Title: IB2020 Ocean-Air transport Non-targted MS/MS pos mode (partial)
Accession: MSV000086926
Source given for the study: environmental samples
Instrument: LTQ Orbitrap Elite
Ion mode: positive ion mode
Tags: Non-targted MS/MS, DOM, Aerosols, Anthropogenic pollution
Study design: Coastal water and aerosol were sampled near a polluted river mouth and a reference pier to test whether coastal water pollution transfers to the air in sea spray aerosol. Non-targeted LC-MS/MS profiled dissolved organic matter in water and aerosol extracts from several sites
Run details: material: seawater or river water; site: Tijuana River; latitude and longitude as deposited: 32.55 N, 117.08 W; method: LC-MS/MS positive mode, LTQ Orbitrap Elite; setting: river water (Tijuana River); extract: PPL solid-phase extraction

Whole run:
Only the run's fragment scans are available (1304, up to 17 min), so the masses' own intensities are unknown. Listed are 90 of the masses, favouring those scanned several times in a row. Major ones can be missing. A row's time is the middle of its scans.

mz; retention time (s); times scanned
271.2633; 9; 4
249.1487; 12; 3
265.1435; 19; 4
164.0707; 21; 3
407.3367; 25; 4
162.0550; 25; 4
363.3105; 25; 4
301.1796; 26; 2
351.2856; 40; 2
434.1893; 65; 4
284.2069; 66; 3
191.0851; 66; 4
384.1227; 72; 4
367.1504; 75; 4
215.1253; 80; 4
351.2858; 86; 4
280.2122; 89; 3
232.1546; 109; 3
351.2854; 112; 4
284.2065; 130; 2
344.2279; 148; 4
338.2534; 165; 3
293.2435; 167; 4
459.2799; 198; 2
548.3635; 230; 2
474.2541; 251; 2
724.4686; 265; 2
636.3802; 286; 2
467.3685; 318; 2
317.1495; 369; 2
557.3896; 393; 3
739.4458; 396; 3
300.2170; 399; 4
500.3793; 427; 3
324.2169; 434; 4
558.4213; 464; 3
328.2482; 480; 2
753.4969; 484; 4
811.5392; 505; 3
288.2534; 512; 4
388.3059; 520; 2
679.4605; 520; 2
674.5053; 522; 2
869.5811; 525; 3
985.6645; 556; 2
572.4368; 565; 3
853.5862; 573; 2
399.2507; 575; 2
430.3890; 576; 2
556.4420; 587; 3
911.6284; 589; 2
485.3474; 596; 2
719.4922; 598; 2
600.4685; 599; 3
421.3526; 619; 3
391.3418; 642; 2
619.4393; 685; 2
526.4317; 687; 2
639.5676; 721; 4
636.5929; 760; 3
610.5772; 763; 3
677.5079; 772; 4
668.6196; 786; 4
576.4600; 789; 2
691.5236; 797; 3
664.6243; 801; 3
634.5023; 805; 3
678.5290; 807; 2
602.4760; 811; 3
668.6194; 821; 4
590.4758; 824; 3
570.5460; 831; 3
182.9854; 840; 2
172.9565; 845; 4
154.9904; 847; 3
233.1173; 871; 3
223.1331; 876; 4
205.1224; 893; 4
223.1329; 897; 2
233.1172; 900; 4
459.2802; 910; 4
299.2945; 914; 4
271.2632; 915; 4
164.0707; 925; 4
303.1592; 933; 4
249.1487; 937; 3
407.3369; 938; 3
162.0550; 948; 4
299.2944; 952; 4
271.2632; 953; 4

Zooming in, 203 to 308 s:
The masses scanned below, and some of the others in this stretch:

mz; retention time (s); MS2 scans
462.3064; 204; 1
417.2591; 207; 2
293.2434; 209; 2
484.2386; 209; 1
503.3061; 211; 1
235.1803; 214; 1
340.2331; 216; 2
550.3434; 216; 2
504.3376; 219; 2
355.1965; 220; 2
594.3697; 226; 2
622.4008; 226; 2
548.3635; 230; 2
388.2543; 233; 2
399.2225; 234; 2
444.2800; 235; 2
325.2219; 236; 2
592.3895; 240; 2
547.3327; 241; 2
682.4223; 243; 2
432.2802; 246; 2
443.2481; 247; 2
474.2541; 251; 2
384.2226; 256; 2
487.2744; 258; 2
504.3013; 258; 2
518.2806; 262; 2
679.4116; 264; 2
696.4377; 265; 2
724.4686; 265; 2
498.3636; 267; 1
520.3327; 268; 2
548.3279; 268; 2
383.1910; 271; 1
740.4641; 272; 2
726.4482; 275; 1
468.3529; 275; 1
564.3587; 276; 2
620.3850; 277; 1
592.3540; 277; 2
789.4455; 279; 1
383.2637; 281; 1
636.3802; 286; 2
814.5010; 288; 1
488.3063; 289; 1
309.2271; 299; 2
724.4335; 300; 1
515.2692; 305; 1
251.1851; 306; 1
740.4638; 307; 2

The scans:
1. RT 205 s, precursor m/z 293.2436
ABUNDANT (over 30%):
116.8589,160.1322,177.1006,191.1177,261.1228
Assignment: Likely Edetol, CC(O)CN(CCN(CC(C)O)CC(C)O)CC(C)O (C14H32N2O4, [M+H]+).

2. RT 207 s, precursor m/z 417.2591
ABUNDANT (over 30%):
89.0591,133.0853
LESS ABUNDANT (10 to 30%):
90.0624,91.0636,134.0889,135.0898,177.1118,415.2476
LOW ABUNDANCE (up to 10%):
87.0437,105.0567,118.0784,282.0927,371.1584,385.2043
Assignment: Fragments with one fitting formula: 133.0853 C6H13O3+, 89.0591 C4H9O2+, 87.0437 C4H7O2+. Possible markers: 133.0853 (polyethylene glycol unit), 89.0591 (polyethylene glycol unit). Formula candidates: C20H37N2O7+, score 0.19.

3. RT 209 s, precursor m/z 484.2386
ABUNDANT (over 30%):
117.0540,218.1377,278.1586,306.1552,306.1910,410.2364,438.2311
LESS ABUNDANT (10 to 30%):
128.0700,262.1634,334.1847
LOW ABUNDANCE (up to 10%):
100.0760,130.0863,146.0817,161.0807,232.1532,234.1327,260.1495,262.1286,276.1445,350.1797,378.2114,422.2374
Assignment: Likely formula C20H37NO12 ([M+H]+, ion C20H38NO12+). Estimated probability 0.92.
Peaks:
438.2311 C19H36NO10+ loss of CH2O2
422.2374 C19H36NO9+ loss of CH2O3
410.2364 C18H36NO9+ loss of C2H2O3
350.1797 C15H28NO8+
334.1847 C15H28NO7+
278.1586 C12H24NO6+
262.1634 C12H24NO5+
234.1327 C10H20NO5+
232.1532 C11H22NO4+
218.1377 C10H20NO4+
130.0863 C6H12NO2+
128.0700 C6H10NO2+
117.0540 C5H9O3+

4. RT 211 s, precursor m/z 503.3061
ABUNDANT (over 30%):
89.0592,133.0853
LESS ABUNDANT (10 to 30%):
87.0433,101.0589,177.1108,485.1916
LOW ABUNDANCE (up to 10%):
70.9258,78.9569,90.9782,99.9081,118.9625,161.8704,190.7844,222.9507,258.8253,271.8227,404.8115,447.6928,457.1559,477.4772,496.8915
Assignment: Likely undecaethylene glycol, OCCOCCOCCOCCOCCOCCOCCOCCOCCOCCOCCO (C22H46O12, [M+H]+). Estimated probability 0.90. Class: Organooxygen compounds. A better scan would help confirm this.
Chance of each structure for C22H46O12 [M+H]+:
undecaethylene glycol, OCCOCCOCCOCCOCCOCCOCCOCCOCCOCCOCCO, p=90%
something else, p=10%
Peaks:
177.1108 C8H17O4+ (piece *CCOCCOCCOCCO)
133.0853 C6H13O3+ (piece *CCOCCOCCO)
101.0589 C5H9O2+
89.0592 C4H9O2+ (piece *CCOCCO)
87.0433 C4H7O2+

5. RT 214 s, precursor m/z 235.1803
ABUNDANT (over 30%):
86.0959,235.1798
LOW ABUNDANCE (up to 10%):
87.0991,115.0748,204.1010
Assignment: Likely formula C14H22N2O ([M+H]+, ion C14H23N2O+). Estimated probability 0.99.
Peaks:
235.1798 C14H23N2O+ precursor
86.0959 C5H12N+

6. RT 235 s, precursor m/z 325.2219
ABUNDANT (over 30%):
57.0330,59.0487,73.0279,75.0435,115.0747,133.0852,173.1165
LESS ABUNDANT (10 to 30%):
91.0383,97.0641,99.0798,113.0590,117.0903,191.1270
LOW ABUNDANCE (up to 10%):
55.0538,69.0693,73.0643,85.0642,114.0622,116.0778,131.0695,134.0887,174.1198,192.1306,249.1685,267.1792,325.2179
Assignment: Likely formula C15H32O7 ([M+H]+, ion C15H33O7+). Estimated probability 0.98.
Chance of each structure for C15H32O7 [M+H]+:
CC(O)COCC(COCC(C)OCC(C)O)OCC(C)O, p=12%
CC(O)COC(C)COCC(O)COC(C)COC(C)CO, p=5%
something else, p=83%
Peaks:
325.2179 C15H33O7+ precursor
191.1270 C9H19O4+
173.1165 C9H17O3+
133.0852 C6H13O3+
131.0695 C6H11O3+
117.0903 C6H13O2+
115.0747 C6H11O2+
113.0590 C6H9O2+
99.0798 C6H11O+
97.0641 C6H9O+
91.0383 C3H7O3+
85.0642 C5H9O+
75.0435 C3H7O2+
73.0643 C4H9O+
73.0279 C3H5O2+
69.0693 C5H9+
59.0487 C3H7O+
57.0330 C3H5O+

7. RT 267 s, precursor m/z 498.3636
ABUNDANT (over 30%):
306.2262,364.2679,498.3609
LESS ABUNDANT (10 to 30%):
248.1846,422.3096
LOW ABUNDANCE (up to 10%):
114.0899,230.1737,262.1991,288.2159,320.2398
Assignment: Level 4: C24H52NO9+.
Peaks:
498.3609 C24H52NO9+ precursor
422.3096 C21H44NO7+ loss of C3H8O2
364.2679 C18H38NO6+
306.2262 C15H32NO5+
248.1846 C12H26NO4+
230.1737 C12H24NO3+

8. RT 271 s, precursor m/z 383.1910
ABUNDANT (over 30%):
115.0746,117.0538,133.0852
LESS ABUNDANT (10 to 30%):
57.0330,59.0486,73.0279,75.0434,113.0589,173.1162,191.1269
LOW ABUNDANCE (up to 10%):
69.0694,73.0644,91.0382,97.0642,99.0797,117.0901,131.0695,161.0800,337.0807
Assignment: Likely formula C16H30O10 ([M+H]+, ion C16H31O10+). Estimated probability 0.96.
Peaks:
191.1269 C9H19O4+
173.1162 C9H17O3+
161.0800 C7H13O4+
133.0852 C6H13O3+
117.0901 C6H13O2+
117.0538 C5H9O3+
115.0746 C6H11O2+
113.0589 C6H9O2+
99.0797 C6H11O+
97.0642 C6H9O+
91.0382 C3H7O3+
75.0434 C3H7O2+
73.0279 C3H5O2+
59.0486 C3H7O+
57.0330 C3H5O+

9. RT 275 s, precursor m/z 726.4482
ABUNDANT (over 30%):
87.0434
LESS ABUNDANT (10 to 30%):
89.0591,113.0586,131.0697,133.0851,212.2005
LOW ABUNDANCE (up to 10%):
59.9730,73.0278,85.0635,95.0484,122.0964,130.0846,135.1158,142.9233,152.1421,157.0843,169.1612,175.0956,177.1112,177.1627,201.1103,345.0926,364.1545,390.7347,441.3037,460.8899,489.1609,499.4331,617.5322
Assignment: Tentative composition C31H68NO17+. Estimated probability 0.71.
Peaks:
212.2005 C13H26NO+
177.1627 C13H21+
177.1112 C8H17O4+
175.0956 C8H15O4+
157.0843 C8H13O3+
152.1421 C10H18N+
133.0851 C6H13O3+
131.0697 C6H11O3+
113.0586 C6H9O2+
95.0484 C6H7O+
89.0591 C4H9O2+
87.0434 C4H7O2+
73.0278 C3H5O2+

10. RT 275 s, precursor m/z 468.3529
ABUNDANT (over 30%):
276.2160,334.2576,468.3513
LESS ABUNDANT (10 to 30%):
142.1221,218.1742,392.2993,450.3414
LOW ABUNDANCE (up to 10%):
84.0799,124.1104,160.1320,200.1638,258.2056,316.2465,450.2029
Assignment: Best formula C23H49NO8 as [M+H]+; not identified further.
Peaks:
468.3513 C23H50NO8+ precursor
450.3414 C23H48NO7+ loss of H2O
392.2993 C20H42NO6+ loss of C3H8O2
334.2576 C17H36NO5+
276.2160 C14H30NO4+
218.1742 C11H24NO3+
200.1638 C11H22NO2+
142.1221 C8H16NO+

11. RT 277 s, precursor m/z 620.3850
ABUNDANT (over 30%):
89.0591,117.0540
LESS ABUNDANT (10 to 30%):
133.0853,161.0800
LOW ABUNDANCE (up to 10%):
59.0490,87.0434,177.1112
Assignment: Likely formula C27H54O14 ([M+NH4]+, ion C27H58NO14+). Estimated probability 0.99.
Chance of each structure for C27H54O14 [M+NH4]+:
CCOCCOCCOCCOCCOCCOCCOCCOCCOCCOCCOCCOCC(=O)OC, p=42%
something else, p=58%
Peaks:
177.1112 C8H17O4+
161.0800 C7H13O4+
133.0853 C6H13O3+
117.0540 C5H9O3+
89.0591 C4H9O2+
87.0434 C4H7O2+

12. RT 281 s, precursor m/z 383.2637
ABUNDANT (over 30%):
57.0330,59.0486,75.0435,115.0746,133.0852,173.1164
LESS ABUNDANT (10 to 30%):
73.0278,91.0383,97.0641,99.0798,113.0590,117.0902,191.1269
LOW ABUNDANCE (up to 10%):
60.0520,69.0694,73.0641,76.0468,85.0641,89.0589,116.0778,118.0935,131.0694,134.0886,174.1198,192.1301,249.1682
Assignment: Likely formula C18H38O8 ([M+H]+, ion C18H39O8+). Estimated probability 0.91.
Peaks:
249.1682 C12H25O5+
191.1269 C9H19O4+
173.1164 C9H17O3+
133.0852 C6H13O3+
131.0694 C6H11O3+
117.0902 C6H13O2+
115.0746 C6H11O2+
113.0590 C6H9O2+
99.0798 C6H11O+
97.0641 C6H9O+
91.0383 C3H7O3+
75.0435 C3H7O2+
73.0278 C3H5O2+
69.0694 C5H9+
59.0486 C3H7O+
57.0330 C3H5O+

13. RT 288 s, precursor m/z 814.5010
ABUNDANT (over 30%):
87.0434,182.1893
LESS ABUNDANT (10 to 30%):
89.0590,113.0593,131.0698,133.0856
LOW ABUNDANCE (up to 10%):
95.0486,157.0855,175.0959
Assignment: Fragments with one fitting formula: 133.0856 C6H13O3+, 131.0698 C6H11O3+, 113.0593 C6H9O2+, 89.0590 C4H9O2+, 87.0434 C4H7O2+.

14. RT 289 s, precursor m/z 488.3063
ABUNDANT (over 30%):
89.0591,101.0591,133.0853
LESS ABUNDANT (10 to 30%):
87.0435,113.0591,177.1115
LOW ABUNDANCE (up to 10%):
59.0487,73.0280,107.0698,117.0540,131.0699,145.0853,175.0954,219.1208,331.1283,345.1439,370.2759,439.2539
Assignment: Likely formula C21H42O11 ([M+NH4]+, ion C21H46NO11+). Estimated probability 0.97.
Peaks:
177.1115 C8H17O4+
133.0853 C6H13O3+
131.0699 C6H11O3+
117.0540 C5H9O3+
113.0591 C6H9O2+
107.0698 C4H11O3+
101.0591 C5H9O2+
89.0591 C4H9O2+
87.0435 C4H7O2+

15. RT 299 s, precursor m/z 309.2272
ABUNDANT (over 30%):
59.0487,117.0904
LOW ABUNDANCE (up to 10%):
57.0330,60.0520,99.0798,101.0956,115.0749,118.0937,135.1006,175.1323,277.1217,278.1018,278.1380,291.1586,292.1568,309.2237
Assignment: Likely formula C15H32O6 ([M+H]+, ion C15H33O6+). Estimated probability 0.98.
Peaks:
309.2237 C15H33O6+ precursor
175.1323 C9H19O3+
117.0904 C6H13O2+
115.0749 C6H11O2+
99.0798 C6H11O+
59.0487 C3H7O+
57.0330 C3H5O+

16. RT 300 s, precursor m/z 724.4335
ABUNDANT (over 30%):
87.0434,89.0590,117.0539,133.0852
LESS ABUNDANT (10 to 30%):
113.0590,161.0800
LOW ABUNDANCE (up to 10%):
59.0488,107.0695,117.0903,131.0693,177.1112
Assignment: Likely formula C31H62O17 ([M+NH4]+, ion C31H66NO17+). Estimated probability 0.96. Class: Carboxylic acids and derivatives.
Chance of each structure for C31H62O17 [M+NH4]+:
COC(=O)COCCOCCOCCOCCOCCOCCOCCOCCOCCOCCOCCOCCOCCOCCO, p=44%
O=C(O)CCOCCOCCOCCOCCOCCOCCOCCOCCOCCOCCOCCOCCOCCOCCO, p=9%
something else, p=47%
Peaks:
177.1112 C8H17O4+
161.0800 C7H13O4+
133.0852 C6H13O3+
131.0693 C6H11O3+
117.0903 C6H13O2+
117.0539 C5H9O3+
113.0590 C6H9O2+
107.0695 C4H11O3+
89.0590 C4H9O2+
87.0434 C4H7O2+
59.0488 C3H7O+

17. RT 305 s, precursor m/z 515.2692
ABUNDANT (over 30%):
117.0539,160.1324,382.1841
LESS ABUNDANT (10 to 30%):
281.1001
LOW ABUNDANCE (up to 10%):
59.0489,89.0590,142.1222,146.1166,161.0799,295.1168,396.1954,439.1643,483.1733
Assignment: Tentative composition C22H43O13+. A better scan would help confirm this. Estimated probability 0.73.
Chance of each structure for C22H42O13 [M+H]+:
O=C(O)CCOCCOCCOCCOCCOCCOCCOCCOCCOCCC(=O)O, p=28%
COC(=O)COCCOCCOCCOCCOCCOCCOCCOCCOCC(=O)OC, p=3%
COC(=O)COCCOCCOCCOCCOCCOCCOCCOCCOCCC(=O)O, p=3%
something else, p=66%
Peaks:
281.1001 C14H17O6+
161.0799 C7H13O4+
117.0539 C5H9O3+
59.0489 C3H7O+

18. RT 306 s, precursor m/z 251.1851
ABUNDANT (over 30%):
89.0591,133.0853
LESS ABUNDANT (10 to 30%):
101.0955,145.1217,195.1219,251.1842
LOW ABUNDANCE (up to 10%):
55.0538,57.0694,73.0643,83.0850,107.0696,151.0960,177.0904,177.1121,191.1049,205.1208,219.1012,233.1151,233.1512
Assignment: C12H26O5, seen as [M+H]+. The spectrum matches Tetraethyleneglycol monobutyl ether, O(CCCC)CCOCCOCCOCCO (MSI level 2). No standard was run, so an isomer is possible.
Peaks:
251.1842 C12H27O5+ precursor
195.1219 C8H19O5+ (piece *OCCOCCOCCOCCO)
177.1121 C8H17O4+ (piece *CCOCCOCCOCCO)
151.0960 C6H15O4+ (piece *OCCOCCOCCO)
145.1217 C8H17O2+ (piece *CCOCCOCCCC)
133.0853 C6H13O3+ (piece *CCOCCOCCO)
107.0696 C4H11O3+ (piece *OCCOCCO)
101.0955 C6H13O+ (piece *CCOCCCC)
89.0591 C4H9O2+ (piece *CCOCCO)
83.0850 C6H11+
73.0643 C4H9O+ (piece *OCCCC)
57.0694 C4H9+ (piece *CCCC)
55.0538 C4H7+

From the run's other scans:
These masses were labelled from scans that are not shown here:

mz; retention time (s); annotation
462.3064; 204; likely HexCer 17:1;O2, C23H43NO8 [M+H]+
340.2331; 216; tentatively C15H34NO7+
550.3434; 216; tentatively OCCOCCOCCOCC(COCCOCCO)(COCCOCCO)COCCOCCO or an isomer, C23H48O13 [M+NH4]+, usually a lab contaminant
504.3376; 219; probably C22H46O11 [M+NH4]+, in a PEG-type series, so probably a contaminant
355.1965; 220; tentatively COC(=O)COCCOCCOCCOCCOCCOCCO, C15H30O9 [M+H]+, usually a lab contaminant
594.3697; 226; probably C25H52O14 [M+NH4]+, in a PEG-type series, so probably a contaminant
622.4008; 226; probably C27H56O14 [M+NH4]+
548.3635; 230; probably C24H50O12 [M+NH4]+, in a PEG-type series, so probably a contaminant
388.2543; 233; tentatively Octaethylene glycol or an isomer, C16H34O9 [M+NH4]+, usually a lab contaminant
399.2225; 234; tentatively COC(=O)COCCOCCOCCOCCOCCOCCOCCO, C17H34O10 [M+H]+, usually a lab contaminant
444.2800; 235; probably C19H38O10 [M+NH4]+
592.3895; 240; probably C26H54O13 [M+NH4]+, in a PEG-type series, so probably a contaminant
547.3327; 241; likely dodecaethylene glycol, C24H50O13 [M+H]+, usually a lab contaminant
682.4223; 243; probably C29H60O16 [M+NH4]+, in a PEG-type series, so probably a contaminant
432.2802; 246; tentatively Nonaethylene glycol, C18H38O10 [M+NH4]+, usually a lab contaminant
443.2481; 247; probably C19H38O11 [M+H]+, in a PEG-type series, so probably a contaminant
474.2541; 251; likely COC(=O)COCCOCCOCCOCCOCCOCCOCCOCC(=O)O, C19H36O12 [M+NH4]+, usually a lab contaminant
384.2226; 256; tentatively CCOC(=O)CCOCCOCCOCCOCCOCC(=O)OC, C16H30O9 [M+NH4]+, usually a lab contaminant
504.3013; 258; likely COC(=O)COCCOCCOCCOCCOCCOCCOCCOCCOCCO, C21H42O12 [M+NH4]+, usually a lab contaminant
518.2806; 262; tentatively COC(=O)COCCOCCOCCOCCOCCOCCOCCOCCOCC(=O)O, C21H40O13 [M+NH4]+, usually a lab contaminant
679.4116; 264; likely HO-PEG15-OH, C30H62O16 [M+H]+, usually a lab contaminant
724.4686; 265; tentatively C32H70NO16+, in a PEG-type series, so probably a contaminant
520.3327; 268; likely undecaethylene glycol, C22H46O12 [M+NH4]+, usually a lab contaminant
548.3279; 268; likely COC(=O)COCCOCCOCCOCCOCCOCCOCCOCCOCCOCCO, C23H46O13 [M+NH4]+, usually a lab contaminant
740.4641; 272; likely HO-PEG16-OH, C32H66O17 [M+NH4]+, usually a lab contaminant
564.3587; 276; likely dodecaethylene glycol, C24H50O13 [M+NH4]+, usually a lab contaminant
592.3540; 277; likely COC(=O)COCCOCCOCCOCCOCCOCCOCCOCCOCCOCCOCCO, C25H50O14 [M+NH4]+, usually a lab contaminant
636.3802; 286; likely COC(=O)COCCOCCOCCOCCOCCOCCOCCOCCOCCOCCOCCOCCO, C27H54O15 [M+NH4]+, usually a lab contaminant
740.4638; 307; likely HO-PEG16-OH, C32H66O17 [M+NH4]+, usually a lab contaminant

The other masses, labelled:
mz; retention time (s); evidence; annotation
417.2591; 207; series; likely a PEG-type polymer or detergent, in a series with steps of C2H4O
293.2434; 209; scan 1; likely Edetol, C14H32N2O4 [M+H]+, usually a lab contaminant
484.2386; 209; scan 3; probably C20H37NO12 [M+H]+
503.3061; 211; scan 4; likely undecaethylene glycol, C22H46O12 [M+H]+, usually a lab contaminant
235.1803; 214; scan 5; probably C14H22N2O [M+H]+
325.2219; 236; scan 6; probably C15H32O7 [M+H]+
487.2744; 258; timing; probably [M+H]+ of the molecule that gives 504.3013 (likely COC(=O)COCCOCCOCCOCCOCCOCCOCCOCCOCCO), usually a lab contaminant
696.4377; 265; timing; probably [M+NH4]+ of the molecule that gives 679.4116 (likely HO-PEG15-OH), usually a lab contaminant
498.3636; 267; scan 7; C24H52NO9+
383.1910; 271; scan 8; probably C16H30O10 [M+H]+
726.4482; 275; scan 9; tentatively C31H68NO17+, in a PEG-type series, so probably a contaminant
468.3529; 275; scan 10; probably C23H49NO8 [M+H]+
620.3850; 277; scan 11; probably C27H54O14 [M+NH4]+
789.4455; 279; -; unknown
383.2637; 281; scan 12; probably C18H38O8 [M+H]+
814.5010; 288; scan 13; unknown
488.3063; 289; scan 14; probably C21H42O11 [M+NH4]+
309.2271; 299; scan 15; probably C15H32O6 [M+H]+
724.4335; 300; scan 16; probably C31H62O17 [M+NH4]+
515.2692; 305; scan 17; tentatively C22H43O13+
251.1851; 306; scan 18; putatively Tetraethyleneglycol monobutyl ether, C12H26O5 [M+H]+, usually a lab contaminant

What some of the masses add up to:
- At 258 s, 2 masses probably come from one molecule, likely COC(=O)COCCOCCOCCOCCOCCOCCOCCOCCOCCO (C21H42O12), usually a lab contaminant: 504.3013 [M+NH4]+ and 487.2744 [M+H]+.
- At 264 s, 2 masses probably come from one molecule, likely HO-PEG15-OH (C30H62O16), usually a lab contaminant: 679.4116 [M+H]+ and 696.4377 [M+NH4]+.